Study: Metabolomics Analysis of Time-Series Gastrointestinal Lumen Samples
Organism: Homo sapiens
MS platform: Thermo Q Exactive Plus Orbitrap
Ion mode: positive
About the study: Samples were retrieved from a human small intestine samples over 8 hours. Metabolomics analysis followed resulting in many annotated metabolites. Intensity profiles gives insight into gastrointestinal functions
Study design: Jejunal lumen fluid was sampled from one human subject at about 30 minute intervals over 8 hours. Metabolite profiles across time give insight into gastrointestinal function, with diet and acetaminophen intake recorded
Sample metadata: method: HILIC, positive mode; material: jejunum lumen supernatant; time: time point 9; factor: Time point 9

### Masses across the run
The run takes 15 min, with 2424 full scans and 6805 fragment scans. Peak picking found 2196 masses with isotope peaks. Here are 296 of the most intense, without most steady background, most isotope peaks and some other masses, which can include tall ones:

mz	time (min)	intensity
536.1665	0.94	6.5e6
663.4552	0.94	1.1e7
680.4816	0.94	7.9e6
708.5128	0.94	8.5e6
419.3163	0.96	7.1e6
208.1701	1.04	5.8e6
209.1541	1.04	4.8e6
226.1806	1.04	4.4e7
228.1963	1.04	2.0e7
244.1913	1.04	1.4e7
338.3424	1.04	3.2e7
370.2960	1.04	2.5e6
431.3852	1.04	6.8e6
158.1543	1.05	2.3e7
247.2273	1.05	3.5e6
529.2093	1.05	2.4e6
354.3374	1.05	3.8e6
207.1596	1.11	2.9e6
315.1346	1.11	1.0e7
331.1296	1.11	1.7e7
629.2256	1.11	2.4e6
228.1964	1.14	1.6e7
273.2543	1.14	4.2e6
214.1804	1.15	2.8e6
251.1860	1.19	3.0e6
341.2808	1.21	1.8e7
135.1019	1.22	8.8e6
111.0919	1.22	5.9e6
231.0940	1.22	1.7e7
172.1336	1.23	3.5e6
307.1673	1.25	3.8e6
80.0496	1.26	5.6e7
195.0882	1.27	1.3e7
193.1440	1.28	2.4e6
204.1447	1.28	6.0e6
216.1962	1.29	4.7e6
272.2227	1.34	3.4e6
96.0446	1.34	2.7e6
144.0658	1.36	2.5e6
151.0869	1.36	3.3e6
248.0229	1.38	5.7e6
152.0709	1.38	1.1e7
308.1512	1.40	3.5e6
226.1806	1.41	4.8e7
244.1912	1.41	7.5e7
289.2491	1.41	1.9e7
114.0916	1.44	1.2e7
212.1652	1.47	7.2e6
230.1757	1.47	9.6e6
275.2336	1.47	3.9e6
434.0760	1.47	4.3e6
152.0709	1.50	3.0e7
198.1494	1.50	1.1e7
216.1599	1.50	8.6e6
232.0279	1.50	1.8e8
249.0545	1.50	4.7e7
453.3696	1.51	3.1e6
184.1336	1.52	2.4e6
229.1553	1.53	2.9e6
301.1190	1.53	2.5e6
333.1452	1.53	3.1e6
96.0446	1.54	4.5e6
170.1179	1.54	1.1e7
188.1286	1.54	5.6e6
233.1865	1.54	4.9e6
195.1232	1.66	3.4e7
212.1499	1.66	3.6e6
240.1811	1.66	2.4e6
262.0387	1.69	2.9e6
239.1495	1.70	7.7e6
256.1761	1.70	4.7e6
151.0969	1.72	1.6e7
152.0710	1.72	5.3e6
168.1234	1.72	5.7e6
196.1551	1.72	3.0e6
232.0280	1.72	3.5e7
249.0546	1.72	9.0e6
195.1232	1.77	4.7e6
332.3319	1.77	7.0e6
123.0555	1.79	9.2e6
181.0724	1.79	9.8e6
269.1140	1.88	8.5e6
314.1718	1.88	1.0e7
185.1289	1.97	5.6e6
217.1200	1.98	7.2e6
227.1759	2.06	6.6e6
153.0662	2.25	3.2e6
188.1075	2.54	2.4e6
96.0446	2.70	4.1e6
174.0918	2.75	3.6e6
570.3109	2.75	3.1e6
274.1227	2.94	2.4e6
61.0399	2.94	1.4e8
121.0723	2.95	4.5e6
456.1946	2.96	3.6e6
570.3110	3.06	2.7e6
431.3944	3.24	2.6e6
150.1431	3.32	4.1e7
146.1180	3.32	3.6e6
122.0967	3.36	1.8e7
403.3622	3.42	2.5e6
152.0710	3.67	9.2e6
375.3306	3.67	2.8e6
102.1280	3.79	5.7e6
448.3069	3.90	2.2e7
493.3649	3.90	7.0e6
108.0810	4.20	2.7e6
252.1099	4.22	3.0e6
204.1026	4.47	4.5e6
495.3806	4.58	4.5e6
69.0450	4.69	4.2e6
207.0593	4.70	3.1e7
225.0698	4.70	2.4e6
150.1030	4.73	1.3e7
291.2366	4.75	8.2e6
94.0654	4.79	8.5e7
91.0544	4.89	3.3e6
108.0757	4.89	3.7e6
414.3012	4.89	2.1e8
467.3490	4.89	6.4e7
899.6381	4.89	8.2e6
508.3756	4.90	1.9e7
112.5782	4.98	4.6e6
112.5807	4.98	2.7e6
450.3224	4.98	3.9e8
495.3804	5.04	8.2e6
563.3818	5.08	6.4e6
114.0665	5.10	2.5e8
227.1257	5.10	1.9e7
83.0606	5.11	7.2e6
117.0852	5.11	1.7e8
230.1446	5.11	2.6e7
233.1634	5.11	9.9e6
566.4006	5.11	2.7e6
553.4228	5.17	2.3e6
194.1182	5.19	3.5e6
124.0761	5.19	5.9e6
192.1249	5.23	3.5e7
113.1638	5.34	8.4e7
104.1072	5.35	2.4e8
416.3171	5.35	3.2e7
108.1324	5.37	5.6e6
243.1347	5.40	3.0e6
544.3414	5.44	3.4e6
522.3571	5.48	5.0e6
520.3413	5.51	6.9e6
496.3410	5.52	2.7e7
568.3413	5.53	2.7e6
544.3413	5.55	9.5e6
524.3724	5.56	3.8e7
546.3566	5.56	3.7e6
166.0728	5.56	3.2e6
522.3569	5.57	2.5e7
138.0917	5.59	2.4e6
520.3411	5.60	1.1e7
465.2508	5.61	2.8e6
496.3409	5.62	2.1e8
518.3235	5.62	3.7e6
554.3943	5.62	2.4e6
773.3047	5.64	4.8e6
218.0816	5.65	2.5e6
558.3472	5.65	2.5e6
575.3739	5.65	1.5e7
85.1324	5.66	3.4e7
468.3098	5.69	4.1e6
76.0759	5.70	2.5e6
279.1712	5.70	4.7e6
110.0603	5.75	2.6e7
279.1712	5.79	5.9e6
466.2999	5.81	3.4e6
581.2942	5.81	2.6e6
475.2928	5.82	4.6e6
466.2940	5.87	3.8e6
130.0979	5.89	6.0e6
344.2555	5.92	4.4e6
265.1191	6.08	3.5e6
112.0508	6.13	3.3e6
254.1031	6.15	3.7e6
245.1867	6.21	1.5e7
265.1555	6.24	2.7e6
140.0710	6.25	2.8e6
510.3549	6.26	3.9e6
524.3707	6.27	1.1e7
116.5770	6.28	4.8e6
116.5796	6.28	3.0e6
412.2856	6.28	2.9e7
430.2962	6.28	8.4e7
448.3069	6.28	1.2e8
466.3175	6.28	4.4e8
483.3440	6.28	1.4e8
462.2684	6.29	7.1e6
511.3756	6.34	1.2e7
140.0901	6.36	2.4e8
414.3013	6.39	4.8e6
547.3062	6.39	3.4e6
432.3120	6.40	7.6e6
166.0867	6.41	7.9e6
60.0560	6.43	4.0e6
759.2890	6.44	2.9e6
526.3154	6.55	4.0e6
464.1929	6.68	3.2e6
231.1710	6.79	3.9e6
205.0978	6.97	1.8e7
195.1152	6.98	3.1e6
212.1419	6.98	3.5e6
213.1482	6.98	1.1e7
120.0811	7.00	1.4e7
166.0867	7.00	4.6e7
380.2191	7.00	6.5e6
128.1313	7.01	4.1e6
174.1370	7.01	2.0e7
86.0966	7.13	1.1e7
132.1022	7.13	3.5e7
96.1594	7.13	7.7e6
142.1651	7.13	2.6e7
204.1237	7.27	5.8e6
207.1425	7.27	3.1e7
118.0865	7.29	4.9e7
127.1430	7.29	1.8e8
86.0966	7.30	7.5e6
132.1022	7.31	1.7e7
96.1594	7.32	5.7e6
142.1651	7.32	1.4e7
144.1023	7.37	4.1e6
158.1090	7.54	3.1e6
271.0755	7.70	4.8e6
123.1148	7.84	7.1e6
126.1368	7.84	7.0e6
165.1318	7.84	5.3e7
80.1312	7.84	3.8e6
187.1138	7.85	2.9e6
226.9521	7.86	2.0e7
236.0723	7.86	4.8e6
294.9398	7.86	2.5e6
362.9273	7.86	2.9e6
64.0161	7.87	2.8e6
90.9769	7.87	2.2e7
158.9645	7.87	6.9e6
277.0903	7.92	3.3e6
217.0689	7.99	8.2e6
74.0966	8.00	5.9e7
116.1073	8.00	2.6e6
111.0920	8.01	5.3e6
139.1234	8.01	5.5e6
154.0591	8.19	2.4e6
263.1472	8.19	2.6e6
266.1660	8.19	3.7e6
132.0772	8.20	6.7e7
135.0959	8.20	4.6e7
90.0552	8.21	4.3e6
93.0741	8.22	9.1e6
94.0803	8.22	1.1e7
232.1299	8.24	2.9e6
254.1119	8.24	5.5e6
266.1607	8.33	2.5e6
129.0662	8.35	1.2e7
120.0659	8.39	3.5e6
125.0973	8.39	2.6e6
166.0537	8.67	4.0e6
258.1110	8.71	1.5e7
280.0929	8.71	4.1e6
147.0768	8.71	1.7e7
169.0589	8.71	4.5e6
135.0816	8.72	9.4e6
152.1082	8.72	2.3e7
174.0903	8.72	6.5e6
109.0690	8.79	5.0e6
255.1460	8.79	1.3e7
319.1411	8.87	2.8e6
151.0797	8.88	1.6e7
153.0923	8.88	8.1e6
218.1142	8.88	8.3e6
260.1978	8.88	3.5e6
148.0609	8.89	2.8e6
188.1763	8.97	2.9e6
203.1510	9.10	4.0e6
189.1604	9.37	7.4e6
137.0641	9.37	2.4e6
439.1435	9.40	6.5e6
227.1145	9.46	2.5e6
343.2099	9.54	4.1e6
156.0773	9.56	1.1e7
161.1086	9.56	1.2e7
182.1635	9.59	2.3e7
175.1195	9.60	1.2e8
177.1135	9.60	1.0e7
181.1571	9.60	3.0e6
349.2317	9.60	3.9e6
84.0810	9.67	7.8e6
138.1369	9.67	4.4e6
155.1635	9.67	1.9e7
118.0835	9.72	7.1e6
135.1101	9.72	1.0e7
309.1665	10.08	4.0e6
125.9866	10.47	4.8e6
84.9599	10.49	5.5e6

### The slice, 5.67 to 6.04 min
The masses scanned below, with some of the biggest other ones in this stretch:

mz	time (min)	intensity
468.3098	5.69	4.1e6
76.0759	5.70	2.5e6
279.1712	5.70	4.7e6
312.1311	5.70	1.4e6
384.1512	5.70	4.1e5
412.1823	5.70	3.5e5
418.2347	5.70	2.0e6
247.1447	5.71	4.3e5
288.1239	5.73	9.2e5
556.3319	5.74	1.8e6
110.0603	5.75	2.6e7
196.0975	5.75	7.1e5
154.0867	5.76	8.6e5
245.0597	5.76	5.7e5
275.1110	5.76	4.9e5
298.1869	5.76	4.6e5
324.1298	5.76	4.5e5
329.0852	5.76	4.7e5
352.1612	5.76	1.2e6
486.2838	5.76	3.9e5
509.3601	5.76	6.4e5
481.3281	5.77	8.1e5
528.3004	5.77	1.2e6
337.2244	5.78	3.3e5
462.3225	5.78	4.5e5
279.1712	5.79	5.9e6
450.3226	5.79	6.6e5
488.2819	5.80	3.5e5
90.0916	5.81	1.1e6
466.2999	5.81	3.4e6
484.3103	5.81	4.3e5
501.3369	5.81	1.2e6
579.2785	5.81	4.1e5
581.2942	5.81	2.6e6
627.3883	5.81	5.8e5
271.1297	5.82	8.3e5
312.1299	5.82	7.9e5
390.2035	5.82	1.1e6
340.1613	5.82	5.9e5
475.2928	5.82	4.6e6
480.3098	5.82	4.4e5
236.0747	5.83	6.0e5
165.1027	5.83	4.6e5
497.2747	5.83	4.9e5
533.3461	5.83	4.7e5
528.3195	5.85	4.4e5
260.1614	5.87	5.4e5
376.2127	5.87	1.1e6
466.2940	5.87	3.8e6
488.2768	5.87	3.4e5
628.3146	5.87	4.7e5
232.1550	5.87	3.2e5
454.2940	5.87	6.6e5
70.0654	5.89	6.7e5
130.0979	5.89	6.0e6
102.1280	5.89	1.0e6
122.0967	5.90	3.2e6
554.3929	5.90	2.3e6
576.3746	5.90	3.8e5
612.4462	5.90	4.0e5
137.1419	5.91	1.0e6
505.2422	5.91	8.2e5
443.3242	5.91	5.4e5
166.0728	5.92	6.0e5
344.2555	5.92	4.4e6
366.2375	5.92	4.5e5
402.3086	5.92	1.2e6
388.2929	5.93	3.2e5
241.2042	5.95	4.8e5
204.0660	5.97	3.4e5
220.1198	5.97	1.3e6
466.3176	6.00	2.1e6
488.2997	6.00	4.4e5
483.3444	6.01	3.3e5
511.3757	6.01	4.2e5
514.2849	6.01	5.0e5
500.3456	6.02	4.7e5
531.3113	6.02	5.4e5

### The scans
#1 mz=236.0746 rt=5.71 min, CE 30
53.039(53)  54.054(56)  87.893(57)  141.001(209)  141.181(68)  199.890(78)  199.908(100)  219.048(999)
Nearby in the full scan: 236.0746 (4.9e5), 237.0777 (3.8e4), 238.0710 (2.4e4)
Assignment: Diphenylsulfone, O=S(=O)(c1ccccc1)c1ccccc1; C12H10O2S, [M+NH4]+. No standard was run.
Chance of each structure for C12H10O2S [M+NH4]+:
- Diphenylsulfone, O=S(=O)(c1ccccc1)c1ccccc1: 0.92
- other: 0.08
Assigned peaks:
- 53.039: C4H5+
- 141.001: C6H5O2S+ (*S(=O)(=O)c1ccccc1)
- 219.048: C12H11O2S+ loss of NH3

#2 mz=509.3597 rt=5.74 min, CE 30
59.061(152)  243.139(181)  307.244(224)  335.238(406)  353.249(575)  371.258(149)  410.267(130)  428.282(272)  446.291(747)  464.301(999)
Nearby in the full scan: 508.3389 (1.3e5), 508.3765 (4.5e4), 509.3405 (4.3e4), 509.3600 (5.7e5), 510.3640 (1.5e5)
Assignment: Ion C28H49N2O6+, likely [M+NH4]+ of C28H45NO6; structure open.
Chance of each structure for C28H45NO6 [M+NH4]+:
- CC(CCC(=O)NCCCC(=O)O)C1CCC2C3C(O)CC4CC(O)CCC4(C)C3CC(=O)C12C (in silico): 0.19
- other: 0.81
Assigned peaks:
- 59.061: C2H7N2+
- 243.139: C16H19O2+
- 410.267: C23H38O6+•
- 428.282: C26H38NO4+
- 446.291: C26H40NO5+
- 464.301: C26H42NO6+ loss of C2H7N

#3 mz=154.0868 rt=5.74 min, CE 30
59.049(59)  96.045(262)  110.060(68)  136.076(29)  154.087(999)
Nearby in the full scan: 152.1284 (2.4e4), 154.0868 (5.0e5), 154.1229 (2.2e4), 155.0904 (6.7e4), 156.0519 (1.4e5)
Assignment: The ion is C8H12NO2+.
Assigned peaks:
- 59.049: C3H7O+ loss of C5H5NO
- 96.045: C5H6NO+ loss of C3H6O
- 110.060: C6H8NO+ loss of C2H4O
- 136.076: C8H10NO+ loss of H2O
- 154.087: C8H12NO2+ precursor

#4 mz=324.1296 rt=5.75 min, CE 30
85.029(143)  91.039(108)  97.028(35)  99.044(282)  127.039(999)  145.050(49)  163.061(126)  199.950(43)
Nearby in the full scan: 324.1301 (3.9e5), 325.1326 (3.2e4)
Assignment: Ion C12H22NO9+, likely [M+NH4]+ of C12H18O9; structure open.
Assigned peaks:
- 85.029: C4H5O2+
- 91.039: C3H7O3+
- 99.044: C5H7O2+
- 127.039: C6H7O3+
- 145.050: C6H9O4+
- 163.061: C6H11O5+

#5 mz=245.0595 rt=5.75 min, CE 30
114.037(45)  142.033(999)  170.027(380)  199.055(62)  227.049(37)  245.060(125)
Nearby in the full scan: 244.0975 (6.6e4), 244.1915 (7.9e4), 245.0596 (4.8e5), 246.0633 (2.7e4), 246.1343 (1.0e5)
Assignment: Ion C9H13N2O4S+, likely [M+H]+ of C9H12N2O4S; structure open.
Chance of each structure for C9H12N2O4S [M+H]+:
- O=C(O)CNC(=O)C1CSC2CCC(=O)N21 (in silico): 0.13
- Cc1sc(=O)n(CC(=O)NCC(=O)O)c1C: 0.06
- other: 0.81
Assigned peaks:
- 114.037: C5H8NS+
- 142.033: C6H8NOS+
- 170.027: C7H8NO2S+ loss of C2H5NO2
- 245.060: C9H13N2O4S+ precursor

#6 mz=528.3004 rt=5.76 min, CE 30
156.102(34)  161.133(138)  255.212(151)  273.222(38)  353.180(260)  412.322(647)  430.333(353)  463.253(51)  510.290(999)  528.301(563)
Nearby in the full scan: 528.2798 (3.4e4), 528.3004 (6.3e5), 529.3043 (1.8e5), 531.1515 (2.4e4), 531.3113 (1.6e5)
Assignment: Ion C27H46NO7S+, likely [M+H]+ of C27H45NO7S; structure open.
Assigned peaks:
- 161.133: C12H17+
- 255.212: C19H27+
- 353.180: C19H29O4S+
- 430.333: C27H44NO3+ loss of H2O4S
- 463.253: C26H39O5S+
- 510.290: C27H44NO6S+ loss of H2O
- 528.301: C27H46NO7S+ precursor

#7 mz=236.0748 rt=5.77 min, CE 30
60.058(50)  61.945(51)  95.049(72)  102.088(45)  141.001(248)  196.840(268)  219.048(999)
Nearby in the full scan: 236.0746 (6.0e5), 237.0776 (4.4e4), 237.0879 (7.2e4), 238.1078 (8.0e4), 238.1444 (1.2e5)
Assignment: Diphenylsulfone, O=S(=O)(c1ccccc1)c1ccccc1; C12H10O2S, [M+NH4]+. No standard was run. Class: Benzene and substituted derivatives.
Chance of each structure for C12H10O2S [M+NH4]+:
- Diphenylsulfone, O=S(=O)(c1ccccc1)c1ccccc1: 0.93
- other: 0.07
Assigned peaks:
- 95.049: C6H7O+
- 141.001: C6H5O2S+ (*S(=O)(=O)c1ccccc1)
- 219.048: C12H11O2S+ loss of NH3

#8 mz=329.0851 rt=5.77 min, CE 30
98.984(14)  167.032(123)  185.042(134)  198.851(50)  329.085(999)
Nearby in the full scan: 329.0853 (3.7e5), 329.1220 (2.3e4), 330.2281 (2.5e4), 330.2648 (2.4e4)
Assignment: Comes out with scan 4, and together they fit one molecule, C12H18O9, as [M+NH4]+ there and [M+Na]+ here. So this ion is probably C12H18NaO9+.
Assigned peaks:
- 167.032: C6H8NaO4+
- 185.042: C6H10NaO5+
- 329.085: C12H18NaO9+ precursor

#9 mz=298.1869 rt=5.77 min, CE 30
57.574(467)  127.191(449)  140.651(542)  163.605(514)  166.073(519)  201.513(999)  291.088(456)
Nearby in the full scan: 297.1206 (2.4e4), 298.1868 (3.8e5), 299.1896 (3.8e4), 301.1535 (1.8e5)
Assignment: Best ion formula, uncertain: C12H28NO7+. A better scan would help confirm this. Much of the strong signal is not assigned to this ion.

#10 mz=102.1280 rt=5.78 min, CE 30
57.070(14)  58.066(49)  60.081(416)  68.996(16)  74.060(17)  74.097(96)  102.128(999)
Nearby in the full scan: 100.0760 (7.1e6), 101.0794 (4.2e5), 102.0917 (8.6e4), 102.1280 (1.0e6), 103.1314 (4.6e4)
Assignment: The ion is C6H16N+. Class: Organonitrogen compounds.
Assigned peaks:
- 58.066: C3H8N+ loss of C3H8
- 60.081: C3H10N+ loss of C3H6
- 74.097: C4H12N+ loss of C2H4
- 102.128: C6H16N+ precursor

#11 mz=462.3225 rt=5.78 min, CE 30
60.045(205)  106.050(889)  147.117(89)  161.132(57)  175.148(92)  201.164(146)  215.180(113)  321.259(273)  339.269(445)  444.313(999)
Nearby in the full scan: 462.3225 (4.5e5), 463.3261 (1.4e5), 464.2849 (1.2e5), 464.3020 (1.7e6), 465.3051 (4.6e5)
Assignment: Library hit: Ser-CDCA; C27H45NO6; [M+H-H2O]+; CC(CCC(=O)NC(CO)C(=O)O)C1CCC2C3C(O)CC4CC(O)CCC4(C)C3CCC12C. Could also be Ser-HDCA (CC(CCC(=O)NC(CO)C(=O)O)C1CCC2C3CC(O)C4CC(O)CCC4(C)C3CCC12C).
Assigned peaks:
- 106.050: C3H8NO3+
- 147.117: C11H15+
- 161.132: C12H17+
- 175.148: C13H19+
- 201.164: C15H21+
- 215.180: C16H23+
- 321.259: C24H33+
- 339.269: C24H35O+
- 444.313: C27H42NO4+ loss of H2O

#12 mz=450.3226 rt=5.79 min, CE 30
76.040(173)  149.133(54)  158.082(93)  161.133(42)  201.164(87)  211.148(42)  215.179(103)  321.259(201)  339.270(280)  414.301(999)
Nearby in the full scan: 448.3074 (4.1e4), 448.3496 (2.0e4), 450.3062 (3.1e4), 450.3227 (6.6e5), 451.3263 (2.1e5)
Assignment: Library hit: Glycoursodeoxycholic acid; C26H43NO5; [M+H]+; CC(CCC(=O)NCC(=O)O)C1CCC2C3C(O)CC4CC(O)CCC4(C)C3CCC12C. Alternative with the same formula: glycodeoxycholic acid (CC(CCC(=O)NCC(=O)O)C1CCC2C3CCC4CC(O)CCC4(C)C3CC(O)C12C).
Assigned peaks:
- 76.040: C2H6NO2+
- 149.133: C11H17+
- 158.082: C7H12NO3+
- 161.133: C12H17+
- 201.164: C15H21+
- 215.179: C16H23+
- 321.259: C24H33+
- 339.270: C24H35O+
- 414.301: C26H40NO3+ loss of 2 H2O

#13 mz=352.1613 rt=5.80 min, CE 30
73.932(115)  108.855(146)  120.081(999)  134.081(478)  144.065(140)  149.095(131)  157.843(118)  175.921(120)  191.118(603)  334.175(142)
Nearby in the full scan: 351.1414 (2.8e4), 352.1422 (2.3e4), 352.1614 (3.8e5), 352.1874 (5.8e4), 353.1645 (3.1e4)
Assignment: Best ion formula, uncertain: C14H26NO9+. A better scan would help confirm this.
Assigned peaks:
- 120.081: C8H10N+
- 134.081: C5H12NO3+
- 144.065: C6H10NO3+

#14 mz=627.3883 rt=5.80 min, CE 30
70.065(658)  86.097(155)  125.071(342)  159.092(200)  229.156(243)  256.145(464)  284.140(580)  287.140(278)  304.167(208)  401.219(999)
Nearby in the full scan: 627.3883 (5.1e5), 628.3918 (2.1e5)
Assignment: Ion C33H51N6O6+, likely [M+H]+ of C33H50N6O6; structure open.
Chance of each structure for C33H50N6O6 [M+H]+:
- CCC(C)C(N)C(=O)NC(C(=O)N1CCCC1C(=O)NC(Cc1c[nH]c2ccccc12)C(=O)NC(C(=O)O)C(C)C)C(C)CC (in silico): 0.08
- CCC(C)C(NC(=O)C(N)CC(C)C)C(=O)N1CCCC1C(=O)NC(Cc1c[nH]c2ccccc12)C(=O)NC(C(=O)O)C(C)C (in silico): 0.07
- other: 0.85
Assigned peaks:
- 70.065: C4H8N+
- 86.097: C5H12N+
- 125.071: C6H9N2O+
- 159.092: C10H11N2+
- 229.156: C11H21N2O3+
- 256.145: C15H18N3O+
- 284.140: C16H18N3O2+
- 287.140: C16H19N2O3+
- 304.167: C16H22N3O3+
- 401.219: C21H29N4O4+

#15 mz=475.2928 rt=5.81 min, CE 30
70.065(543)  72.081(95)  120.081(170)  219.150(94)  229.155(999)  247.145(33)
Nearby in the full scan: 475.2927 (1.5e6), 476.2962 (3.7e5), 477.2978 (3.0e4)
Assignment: The ion is C25H39N4O5+.
Assigned peaks:
- 70.065: C4H8N+
- 72.081: C4H10N+
- 120.081: C8H10N+
- 219.150: C13H19N2O+
- 229.155: C11H21N2O3+

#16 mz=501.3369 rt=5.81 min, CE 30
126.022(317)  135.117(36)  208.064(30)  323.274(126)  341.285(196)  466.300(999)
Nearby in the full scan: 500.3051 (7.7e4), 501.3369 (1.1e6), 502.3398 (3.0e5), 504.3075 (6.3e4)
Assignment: [M+NH4]+ of C26H45NO5S: Taurolithocholic acid, CC(CCC(=O)NCCS(=O)(=O)O)C1CCC2C3CCC4CC(O)CCC4(C)C3CCC12C, or an isomer much like it. Class: Steroids and steroid derivatives.
Chance of each structure for C26H45NO5S [M+NH4]+:
- Taurolithocholic acid, CC(CCC(=O)NCCS(=O)(=O)O)C1CCC2C3CCC4CC(O)CCC4(C)C3CCC12C: 0.37
- other: 0.63
Assigned peaks:
- 126.022: C2H8NO3S+
- 323.274: C24H35+
- 341.285: C24H37O+
- 466.300: C26H44NO4S+ loss of H2O + NH3

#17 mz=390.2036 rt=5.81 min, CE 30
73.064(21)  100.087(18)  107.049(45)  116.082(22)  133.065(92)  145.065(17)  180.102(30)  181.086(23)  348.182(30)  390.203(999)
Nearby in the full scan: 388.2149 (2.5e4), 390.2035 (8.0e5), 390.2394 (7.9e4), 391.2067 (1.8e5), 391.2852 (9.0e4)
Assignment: Ion C20H28N3O5+, likely [M+H]+ of C20H27N3O5; structure open.
Assigned peaks:
- 100.087: C4H10N3+
- 107.049: C7H7O+
- 116.082: C4H10N3O+
- 133.065: C9H9O+
- 145.065: C10H9O+
- 180.102: C10H14NO2+
- 181.086: C10H13O3+
- 348.182: C19H26NO5+ loss of CH2N2
- 390.203: C20H28N3O5+ precursor

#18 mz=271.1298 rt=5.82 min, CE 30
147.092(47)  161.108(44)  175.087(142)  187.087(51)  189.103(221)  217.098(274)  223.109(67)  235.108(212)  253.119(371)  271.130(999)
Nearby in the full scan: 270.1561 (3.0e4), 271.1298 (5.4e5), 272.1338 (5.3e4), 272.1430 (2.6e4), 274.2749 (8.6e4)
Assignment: Ion C12H19N2O5+, likely [M+H]+ of C12H18N2O5; structure open.
Chance of each structure for C12H18N2O5 [M+H]+:
- OCC(O)C=Cc1cnc(CC(O)C(O)CO)cn1: 0.27
- other: 0.73
Assigned peaks:
- 147.092: C9H11N2+
- 161.108: C10H13N2+
- 175.087: C10H11N2O+
- 187.087: C11H11N2O+
- 189.103: C11H13N2O+
- 217.098: C12H13N2O2+ loss of 3 H2O
- 223.109: C11H15N2O3+ loss of CH4O2
- 235.108: C12H15N2O3+ loss of 2 H2O
- 253.119: C12H17N2O4+ loss of H2O
- 271.130: C12H19N2O5+ precursor

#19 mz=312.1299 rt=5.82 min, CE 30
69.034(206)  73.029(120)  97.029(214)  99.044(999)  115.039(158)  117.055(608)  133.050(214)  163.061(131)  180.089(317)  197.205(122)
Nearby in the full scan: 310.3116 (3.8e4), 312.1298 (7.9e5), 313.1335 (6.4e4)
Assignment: Ion C11H22NO9+, likely [M+NH4]+ of C11H18O9; structure open. Class: Organooxygen compounds.
Assigned peaks:
- 69.034: C4H5O+
- 73.029: C3H5O2+
- 97.029: C5H5O2+
- 99.044: C5H7O2+
- 115.039: C5H7O3+
- 117.055: C5H9O3+
- 133.050: C5H9O4+
- 163.061: C6H11O5+

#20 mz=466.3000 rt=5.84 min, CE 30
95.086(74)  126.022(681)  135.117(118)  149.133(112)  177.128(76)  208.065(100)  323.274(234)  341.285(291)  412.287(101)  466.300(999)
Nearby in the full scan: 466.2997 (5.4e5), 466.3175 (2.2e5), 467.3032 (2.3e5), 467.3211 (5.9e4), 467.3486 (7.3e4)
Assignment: Comes out with scan 16, and the two masses fit one molecule, C26H45NO5S, as [M+NH4]+ there and [M+H-H2O]+ here. That would make the ion C26H44NO4S+.
Assigned peaks:
- 95.086: C7H11+
- 126.022: C2H8NO3S+
- 135.117: C10H15+
- 149.133: C11H17+
- 177.128: C12H17O+
- 208.065: C7H14NO4S+
- 323.274: C24H35+
- 341.285: C24H37O+
- 466.300: C26H44NO4S+ precursor

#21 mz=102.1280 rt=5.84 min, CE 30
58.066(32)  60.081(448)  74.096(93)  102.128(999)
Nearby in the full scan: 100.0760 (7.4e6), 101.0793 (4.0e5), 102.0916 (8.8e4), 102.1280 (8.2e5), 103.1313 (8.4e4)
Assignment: The ion is C6H16N+.
Assigned peaks:
- 58.066: C3H8N+ loss of C3H8
- 60.081: C3H10N+ loss of C3H6
- 74.096: C4H12N+ loss of C2H4
- 102.128: C6H16N+ precursor

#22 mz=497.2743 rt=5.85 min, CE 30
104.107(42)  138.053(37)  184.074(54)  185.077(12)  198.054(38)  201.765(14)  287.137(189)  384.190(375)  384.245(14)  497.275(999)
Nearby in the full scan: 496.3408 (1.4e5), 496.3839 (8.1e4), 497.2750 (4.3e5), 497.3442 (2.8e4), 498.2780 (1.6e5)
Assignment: Ion C25H38N4NaO5+, likely [M+Na]+ of C25H38N4O5; structure open.
Chance of each structure for C25H38N4O5 [M+Na]+:
- CC(C)CC(NC(=O)C1CCCN1C(=O)C(Cc1ccccc1)NC(=O)C(N)C(C)C)C(=O)O (in silico): 0.09
- CCC(C)C(NC(=O)C1CCCN1C(=O)C(Cc1ccccc1)NC(=O)C(N)C(C)C)C(=O)O (in silico): 0.06
- other: 0.85
Assigned peaks:
- 104.107: C5H14NO+
- 138.053: C5H9NNaO2+
- 198.054: C10H9NNaO2+
- 287.137: C14H20N2NaO3+
- 384.190: C19H27N3NaO4+
- 497.275: C25H38N4NaO5+ precursor

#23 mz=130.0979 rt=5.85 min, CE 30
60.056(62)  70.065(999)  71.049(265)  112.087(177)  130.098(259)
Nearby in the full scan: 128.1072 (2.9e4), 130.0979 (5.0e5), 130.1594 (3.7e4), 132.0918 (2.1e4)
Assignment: Ion C5H12N3O+, likely [M+H]+ of C5H11N3O; structure open.
Chance of each structure for C5H11N3O [M+H]+:
- 4-guanidinobutanal, N=C(N)NCCCC=O: 0.24
- 2-hydroxypyrrolidine-1-carboximidamide, N=C(N)N1CCCC1O: 0.15
- other: 0.61
Assigned peaks:
- 70.065: C4H8N+ loss of CH4N2O
- 71.049: C4H7O+ loss of CH5N3
- 112.087: C5H10N3+ loss of H2O
- 130.098: C5H12N3O+ precursor

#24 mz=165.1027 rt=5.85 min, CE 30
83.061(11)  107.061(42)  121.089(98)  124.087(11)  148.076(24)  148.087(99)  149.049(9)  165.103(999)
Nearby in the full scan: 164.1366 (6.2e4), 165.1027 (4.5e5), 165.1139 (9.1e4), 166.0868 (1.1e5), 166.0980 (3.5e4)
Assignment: The ion is C9H13N2O+.
Assigned peaks:
- 83.061: C4H7N2+ loss of C5H6O
- 107.061: C6H7N2+ loss of C3H6O
- 121.089: C8H11N+•
- 148.076: C9H10NO+ loss of NH3
- 165.103: C9H13N2O+ precursor

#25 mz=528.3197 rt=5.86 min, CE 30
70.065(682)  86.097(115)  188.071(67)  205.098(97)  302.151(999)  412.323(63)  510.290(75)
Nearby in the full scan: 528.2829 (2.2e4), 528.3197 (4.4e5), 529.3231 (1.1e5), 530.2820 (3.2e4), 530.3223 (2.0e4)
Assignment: Ion C28H42N5O5+, likely [M+H]+ of C28H41N5O5; structure open.
Chance of each structure for C28H41N5O5 [M+H]+:
- CCC(C)C(NC(=O)C(N)CC(C)C)C(=O)N1CCCC1C(=O)NC(Cc1c[nH]c2ccccc12)C(=O)O (in silico): 0.07
- CCC(C)C(N)C(=O)NC(C(=O)N1CCCC1C(=O)NC(Cc1c[nH]c2ccccc12)C(=O)O)C(C)CC (in silico): 0.04
- other: 0.89
Assigned peaks:
- 70.065: C4H8N+
- 86.097: C5H12N+
- 188.071: C11H10NO2+
- 205.098: C11H13N2O2+
- 302.151: C16H20N3O3+

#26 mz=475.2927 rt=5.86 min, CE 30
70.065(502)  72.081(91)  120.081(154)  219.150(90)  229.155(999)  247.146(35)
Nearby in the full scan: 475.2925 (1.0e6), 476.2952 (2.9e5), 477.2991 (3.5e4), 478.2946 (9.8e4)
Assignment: Elutes with scan 22, and the two masses fit one molecule, C25H38N4O5, as [M+Na]+ there and [M+H]+ here. So this ion is probably C25H39N4O5+.
Assigned peaks:
- 70.065: C4H8N+
- 72.081: C4H10N+
- 120.081: C8H10N+
- 219.150: C13H19N2O+
- 229.155: C11H21N2O3+

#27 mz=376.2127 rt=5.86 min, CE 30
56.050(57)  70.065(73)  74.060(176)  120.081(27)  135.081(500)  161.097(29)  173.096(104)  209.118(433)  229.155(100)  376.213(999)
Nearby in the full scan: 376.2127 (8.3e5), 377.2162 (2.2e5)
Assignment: The ion is C21H30NO5+.
Assigned peaks:
- 56.050: C3H6N+
- 70.065: C4H8N+
- 74.060: C3H8NO+
- 120.081: C8H10N+
- 135.081: C9H11O+
- 161.097: C11H13O+
- 173.096: C12H13O+
- 209.118: C12H17O3+
- 376.213: C21H30NO5+ precursor

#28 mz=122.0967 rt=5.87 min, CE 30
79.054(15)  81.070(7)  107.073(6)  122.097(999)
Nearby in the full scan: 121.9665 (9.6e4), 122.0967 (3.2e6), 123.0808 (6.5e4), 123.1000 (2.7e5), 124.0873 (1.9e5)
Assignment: The ion is C8H12N+.
Assigned peaks:
- 79.054: C6H7+ loss of C2H5N
- 81.070: C6H9+ loss of C2H3N
- 107.073: C7H9N+•
- 122.097: C8H12N+ precursor

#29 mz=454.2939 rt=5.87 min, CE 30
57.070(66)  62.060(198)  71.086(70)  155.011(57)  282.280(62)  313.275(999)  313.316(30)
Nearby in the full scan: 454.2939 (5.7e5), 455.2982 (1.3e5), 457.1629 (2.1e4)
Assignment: Lipid: LPE 16:0 (C21H44NO7P, [M+H]+).
Assigned peaks:
- 57.070: C4H9+
- 62.060: C2H8NO+
- 71.086: C5H11+
- 155.011: C3H8O5P+
- 282.280: C18H36NO+
- 313.275: C19H37O3+

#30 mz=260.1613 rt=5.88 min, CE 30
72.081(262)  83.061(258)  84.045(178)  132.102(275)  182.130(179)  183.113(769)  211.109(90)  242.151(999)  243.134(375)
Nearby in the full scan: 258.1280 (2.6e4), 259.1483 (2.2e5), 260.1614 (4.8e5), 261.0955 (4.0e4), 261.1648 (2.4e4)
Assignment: Ion C11H22N3O4+, likely [M+H]+ of C11H21N3O4; structure open. Class: Carboxylic acids and derivatives.
Chance of each structure for C11H21N3O4 [M+H]+:
- COC(=O)C(NC(=O)C(N)CCC(N)=O)C(C)C (in silico): 0.12
- other: 0.88
Assigned peaks:
- 72.081: C4H10N+
- 83.061: C4H7N2+
- 84.045: C4H6NO+
- 132.102: C6H14NO2+
- 182.130: C9H16N3O+ loss of C2H6O3
- 183.113: C9H15N2O2+ loss of C2H7NO2
- 211.109: C10H15N2O3+
- 242.151: C11H20N3O3+ loss of H2O
- 243.134: C11H19N2O4+ loss of NH3

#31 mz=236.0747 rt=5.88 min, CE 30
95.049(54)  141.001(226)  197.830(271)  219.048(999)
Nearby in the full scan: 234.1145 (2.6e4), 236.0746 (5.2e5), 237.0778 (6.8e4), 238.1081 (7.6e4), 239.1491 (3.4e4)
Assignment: Diphenylsulfone, O=S(=O)(c1ccccc1)c1ccccc1; C12H10O2S, [M+NH4]+. No standard was run.
Chance of each structure for C12H10O2S [M+NH4]+:
- Diphenylsulfone, O=S(=O)(c1ccccc1)c1ccccc1: 0.94
- other: 0.06
Assigned peaks:
- 95.049: C6H7O+
- 141.001: C6H5O2S+ (*S(=O)(=O)c1ccccc1)
- 219.048: C12H11O2S+ loss of NH3

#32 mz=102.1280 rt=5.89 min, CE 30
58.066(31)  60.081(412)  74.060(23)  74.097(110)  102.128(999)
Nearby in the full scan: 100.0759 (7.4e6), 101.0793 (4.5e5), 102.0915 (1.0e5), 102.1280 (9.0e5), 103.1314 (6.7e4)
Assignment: The ion is C6H16N+.
Assigned peaks:
- 58.066: C3H8N+ loss of C3H8
- 60.081: C3H10N+ loss of C3H6
- 74.097: C4H12N+ loss of C2H4
- 102.128: C6H16N+ precursor

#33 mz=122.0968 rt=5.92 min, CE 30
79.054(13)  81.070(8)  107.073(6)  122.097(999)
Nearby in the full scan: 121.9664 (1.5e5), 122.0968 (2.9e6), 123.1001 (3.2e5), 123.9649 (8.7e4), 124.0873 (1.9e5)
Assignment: The ion is C8H12N+.
Assigned peaks:
- 79.054: C6H7+ loss of C2H5N
- 81.070: C6H9+ loss of C2H3N
- 107.073: C7H9N+•
- 122.097: C8H12N+ precursor

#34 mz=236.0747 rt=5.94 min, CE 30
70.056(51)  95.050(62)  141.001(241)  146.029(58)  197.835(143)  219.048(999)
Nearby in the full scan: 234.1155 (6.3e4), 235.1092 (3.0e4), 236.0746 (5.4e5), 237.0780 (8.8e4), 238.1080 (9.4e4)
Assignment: Diphenylsulfone, O=S(=O)(c1ccccc1)c1ccccc1; C12H10O2S, [M+NH4]+. No standard was run.
Chance of each structure for C12H10O2S [M+NH4]+:
- Diphenylsulfone, O=S(=O)(c1ccccc1)c1ccccc1: 0.94
- other: 0.06
Assigned peaks:
- 95.050: C6H7O+
- 141.001: C6H5O2S+ (*S(=O)(=O)c1ccccc1)
- 219.048: C12H11O2S+ loss of NH3

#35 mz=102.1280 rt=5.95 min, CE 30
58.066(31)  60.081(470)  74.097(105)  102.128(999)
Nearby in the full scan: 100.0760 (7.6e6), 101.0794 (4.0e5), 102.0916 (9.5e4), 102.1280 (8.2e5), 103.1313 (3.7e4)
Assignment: The ion is C6H16N+.
Assigned peaks:
- 58.066: C3H8N+ loss of C3H8
- 60.081: C3H10N+ loss of C3H6
- 74.097: C4H12N+ loss of C2H4
- 102.128: C6H16N+ precursor

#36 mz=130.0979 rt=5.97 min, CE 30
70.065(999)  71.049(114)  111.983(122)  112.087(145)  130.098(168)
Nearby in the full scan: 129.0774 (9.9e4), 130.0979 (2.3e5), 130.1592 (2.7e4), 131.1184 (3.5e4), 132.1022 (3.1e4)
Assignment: Ion C5H12N3O+, likely [M+H]+ of C5H11N3O; structure open.
Chance of each structure for C5H11N3O [M+H]+:
- 4-guanidinobutanal, N=C(N)NCCCC=O: 0.23
- 2-hydroxypyrrolidine-1-carboximidamide, N=C(N)N1CCCC1O: 0.15
- other: 0.62
Assigned peaks:
- 70.065: C4H8N+ loss of CH4N2O
- 71.049: C4H7O+ loss of CH5N3
- 112.087: C5H10N3+ loss of H2O
- 130.098: C5H12N3O+ precursor

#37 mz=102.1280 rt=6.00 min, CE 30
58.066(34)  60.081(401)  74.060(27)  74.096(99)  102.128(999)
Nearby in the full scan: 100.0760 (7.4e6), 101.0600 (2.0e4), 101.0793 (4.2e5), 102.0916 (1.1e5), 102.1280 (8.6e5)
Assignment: The ion is C6H16N+.
Assigned peaks:
- 58.066: C3H8N+ loss of C3H8
- 60.081: C3H10N+ loss of C3H6
- 74.096: C4H12N+ loss of C2H4
- 102.128: C6H16N+ precursor

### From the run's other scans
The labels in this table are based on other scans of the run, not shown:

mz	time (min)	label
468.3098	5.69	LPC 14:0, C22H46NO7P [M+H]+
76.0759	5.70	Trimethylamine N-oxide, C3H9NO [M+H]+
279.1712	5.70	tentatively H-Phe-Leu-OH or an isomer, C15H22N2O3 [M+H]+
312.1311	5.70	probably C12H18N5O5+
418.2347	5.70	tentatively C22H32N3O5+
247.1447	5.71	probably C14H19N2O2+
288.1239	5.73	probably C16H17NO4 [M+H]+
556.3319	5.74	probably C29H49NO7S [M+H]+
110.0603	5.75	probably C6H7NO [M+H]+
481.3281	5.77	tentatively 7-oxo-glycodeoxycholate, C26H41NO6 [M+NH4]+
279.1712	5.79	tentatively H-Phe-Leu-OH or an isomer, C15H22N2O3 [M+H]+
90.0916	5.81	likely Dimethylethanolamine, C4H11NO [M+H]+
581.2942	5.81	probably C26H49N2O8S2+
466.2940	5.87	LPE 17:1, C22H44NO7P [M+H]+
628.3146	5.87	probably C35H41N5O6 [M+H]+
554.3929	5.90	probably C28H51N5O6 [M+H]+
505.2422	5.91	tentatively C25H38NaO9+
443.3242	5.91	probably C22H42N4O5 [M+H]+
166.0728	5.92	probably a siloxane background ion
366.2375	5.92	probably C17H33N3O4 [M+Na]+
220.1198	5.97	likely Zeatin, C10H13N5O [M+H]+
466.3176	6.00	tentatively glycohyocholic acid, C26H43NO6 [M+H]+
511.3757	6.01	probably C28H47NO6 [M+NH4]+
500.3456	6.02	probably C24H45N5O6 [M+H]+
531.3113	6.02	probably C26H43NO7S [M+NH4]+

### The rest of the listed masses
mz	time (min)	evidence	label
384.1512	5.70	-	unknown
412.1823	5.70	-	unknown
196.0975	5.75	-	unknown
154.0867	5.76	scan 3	C8H12NO2+
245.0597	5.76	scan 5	probably C9H12N2O4S [M+H]+
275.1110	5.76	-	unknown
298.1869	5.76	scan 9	tentatively C12H28NO7+ (the spectrum may be mixed)
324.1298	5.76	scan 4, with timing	probably [M+NH4]+ of the molecule that gives 329.0852 (C12H18O9)
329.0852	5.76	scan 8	probably C12H18O9 [M+Na]+
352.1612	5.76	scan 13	tentatively C14H26NO9+
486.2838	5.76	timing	probably [M+Na]+ of the molecule that gives 481.3281 (tentatively 7-oxo-glycodeoxycholate)
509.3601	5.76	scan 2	probably C28H45NO6 [M+NH4]+
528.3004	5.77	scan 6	probably C27H45NO7S [M+H]+
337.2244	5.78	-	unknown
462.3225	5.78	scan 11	putatively Ser-CDCA or an isomer, C27H45NO6 [M+H-H2O]+
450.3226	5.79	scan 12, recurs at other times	putatively Glycoursodeoxycholic acid or an isomer, C26H43NO5 [M+H]+ (perhaps background, or a peak's tail)
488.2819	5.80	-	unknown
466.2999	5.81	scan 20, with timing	probably [M+H-H2O]+ of the molecule that gives 501.3369 (Taurolithocholic acid or an isomer)
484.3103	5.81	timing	probably [M+H]+ of the molecule that gives 501.3369 (Taurolithocholic acid or an isomer)
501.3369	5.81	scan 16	Taurolithocholic acid or an isomer, C26H45NO5S [M+NH4]+
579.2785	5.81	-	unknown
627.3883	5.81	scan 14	probably C33H50N6O6 [M+H]+
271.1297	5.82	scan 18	probably C12H18N2O5 [M+H]+
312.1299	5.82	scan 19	probably C11H18O9 [M+NH4]+
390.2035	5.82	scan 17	probably C20H27N3O5 [M+H]+
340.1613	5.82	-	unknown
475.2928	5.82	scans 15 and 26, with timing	probably [M+H]+ of the molecule that gives 497.2747 (C25H38N4O5)
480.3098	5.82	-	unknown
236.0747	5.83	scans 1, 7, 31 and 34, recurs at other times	Diphenylsulfone, C12H10O2S [M+NH4]+, usually a lab contaminant (perhaps background, or a peak's tail)
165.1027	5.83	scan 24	C9H13N2O+
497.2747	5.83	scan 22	probably C25H38N4O5 [M+Na]+
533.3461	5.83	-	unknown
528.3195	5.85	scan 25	probably C28H41N5O5 [M+H]+
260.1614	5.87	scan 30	probably C11H21N3O4 [M+H]+
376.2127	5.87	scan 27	C21H30NO5+
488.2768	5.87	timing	probably [M+Na]+ of the molecule that gives 466.2940 (LPE 17:1)
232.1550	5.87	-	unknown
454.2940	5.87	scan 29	LPE 16:0, C21H44NO7P [M+H]+
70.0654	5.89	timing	probably an in-source fragment of the molecule that gives 130.0979 (C5H11N3O)
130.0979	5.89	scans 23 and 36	probably C5H11N3O [M+H]+
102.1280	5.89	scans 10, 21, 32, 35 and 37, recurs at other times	C6H16N+ (perhaps background, or a peak's tail)
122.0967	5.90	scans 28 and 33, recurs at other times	C8H12N+ (perhaps background, or a peak's tail)
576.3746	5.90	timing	probably [M+Na]+ of the molecule that gives 554.3929 (C28H51N5O6)
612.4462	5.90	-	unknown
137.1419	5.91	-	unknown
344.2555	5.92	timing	probably [M+H]+ of the molecule that gives 366.2375 (C17H33N3O4)
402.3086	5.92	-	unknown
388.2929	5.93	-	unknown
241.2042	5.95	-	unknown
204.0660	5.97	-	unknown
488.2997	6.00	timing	probably [M+Na]+ of the molecule that gives 466.3176 (tentatively glycohyocholic acid)
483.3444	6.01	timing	probably [M+NH4]+ of the molecule that gives 466.3176 (tentatively glycohyocholic acid)
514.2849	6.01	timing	probably [M+H]+ of the molecule that gives 531.3113 (C26H43NO7S)

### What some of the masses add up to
- At 5.76 min, 2 masses probably come from one molecule, C12H18O9: 329.0852 [M+Na]+ and 324.1298 [M+NH4]+.
- At 5.77 min, 2 masses probably come from one molecule, tentatively 7-oxo-glycodeoxycholate (C26H41NO6): 481.3281 [M+NH4]+ and 486.2838 [M+Na]+.
- At 5.81 min, 3 masses probably come from one molecule, Taurolithocholic acid or an isomer (C26H45NO5S): 501.3369 [M+NH4]+, 484.3103 [M+H]+ and 466.2999 [M+H-H2O]+.
- At 5.83 min, 2 masses probably come from one molecule, C25H38N4O5: 497.2747 [M+Na]+ and 475.2928 [M+H]+.
- At 5.87 min, 2 masses probably come from one molecule, LPE 17:1 (C22H44NO7P): 466.2940 [M+H]+ and 488.2768 [M+Na]+.
- At 5.89 min, 2 masses probably come from one molecule, C5H11N3O: 130.0979 [M+H]+ and 70.0654 fragment.
- At 5.90 min, 2 masses probably come from one molecule, C28H51N5O6: 554.3929 [M+H]+ and 576.3746 [M+Na]+.
- At 5.92 min, 2 masses probably come from one molecule, C17H33N3O4: 366.2375 [M+Na]+ and 344.2555 [M+H]+.
- At 6.00 min, 3 masses probably come from one molecule, tentatively glycohyocholic acid (C26H43NO6): 466.3176 [M+H]+, 488.2997 [M+Na]+ and 483.3444 [M+NH4]+.
- At 6.02 min, 2 masses probably come from one molecule, C26H43NO7S: 531.3113 [M+NH4]+ and 514.2849 [M+H]+.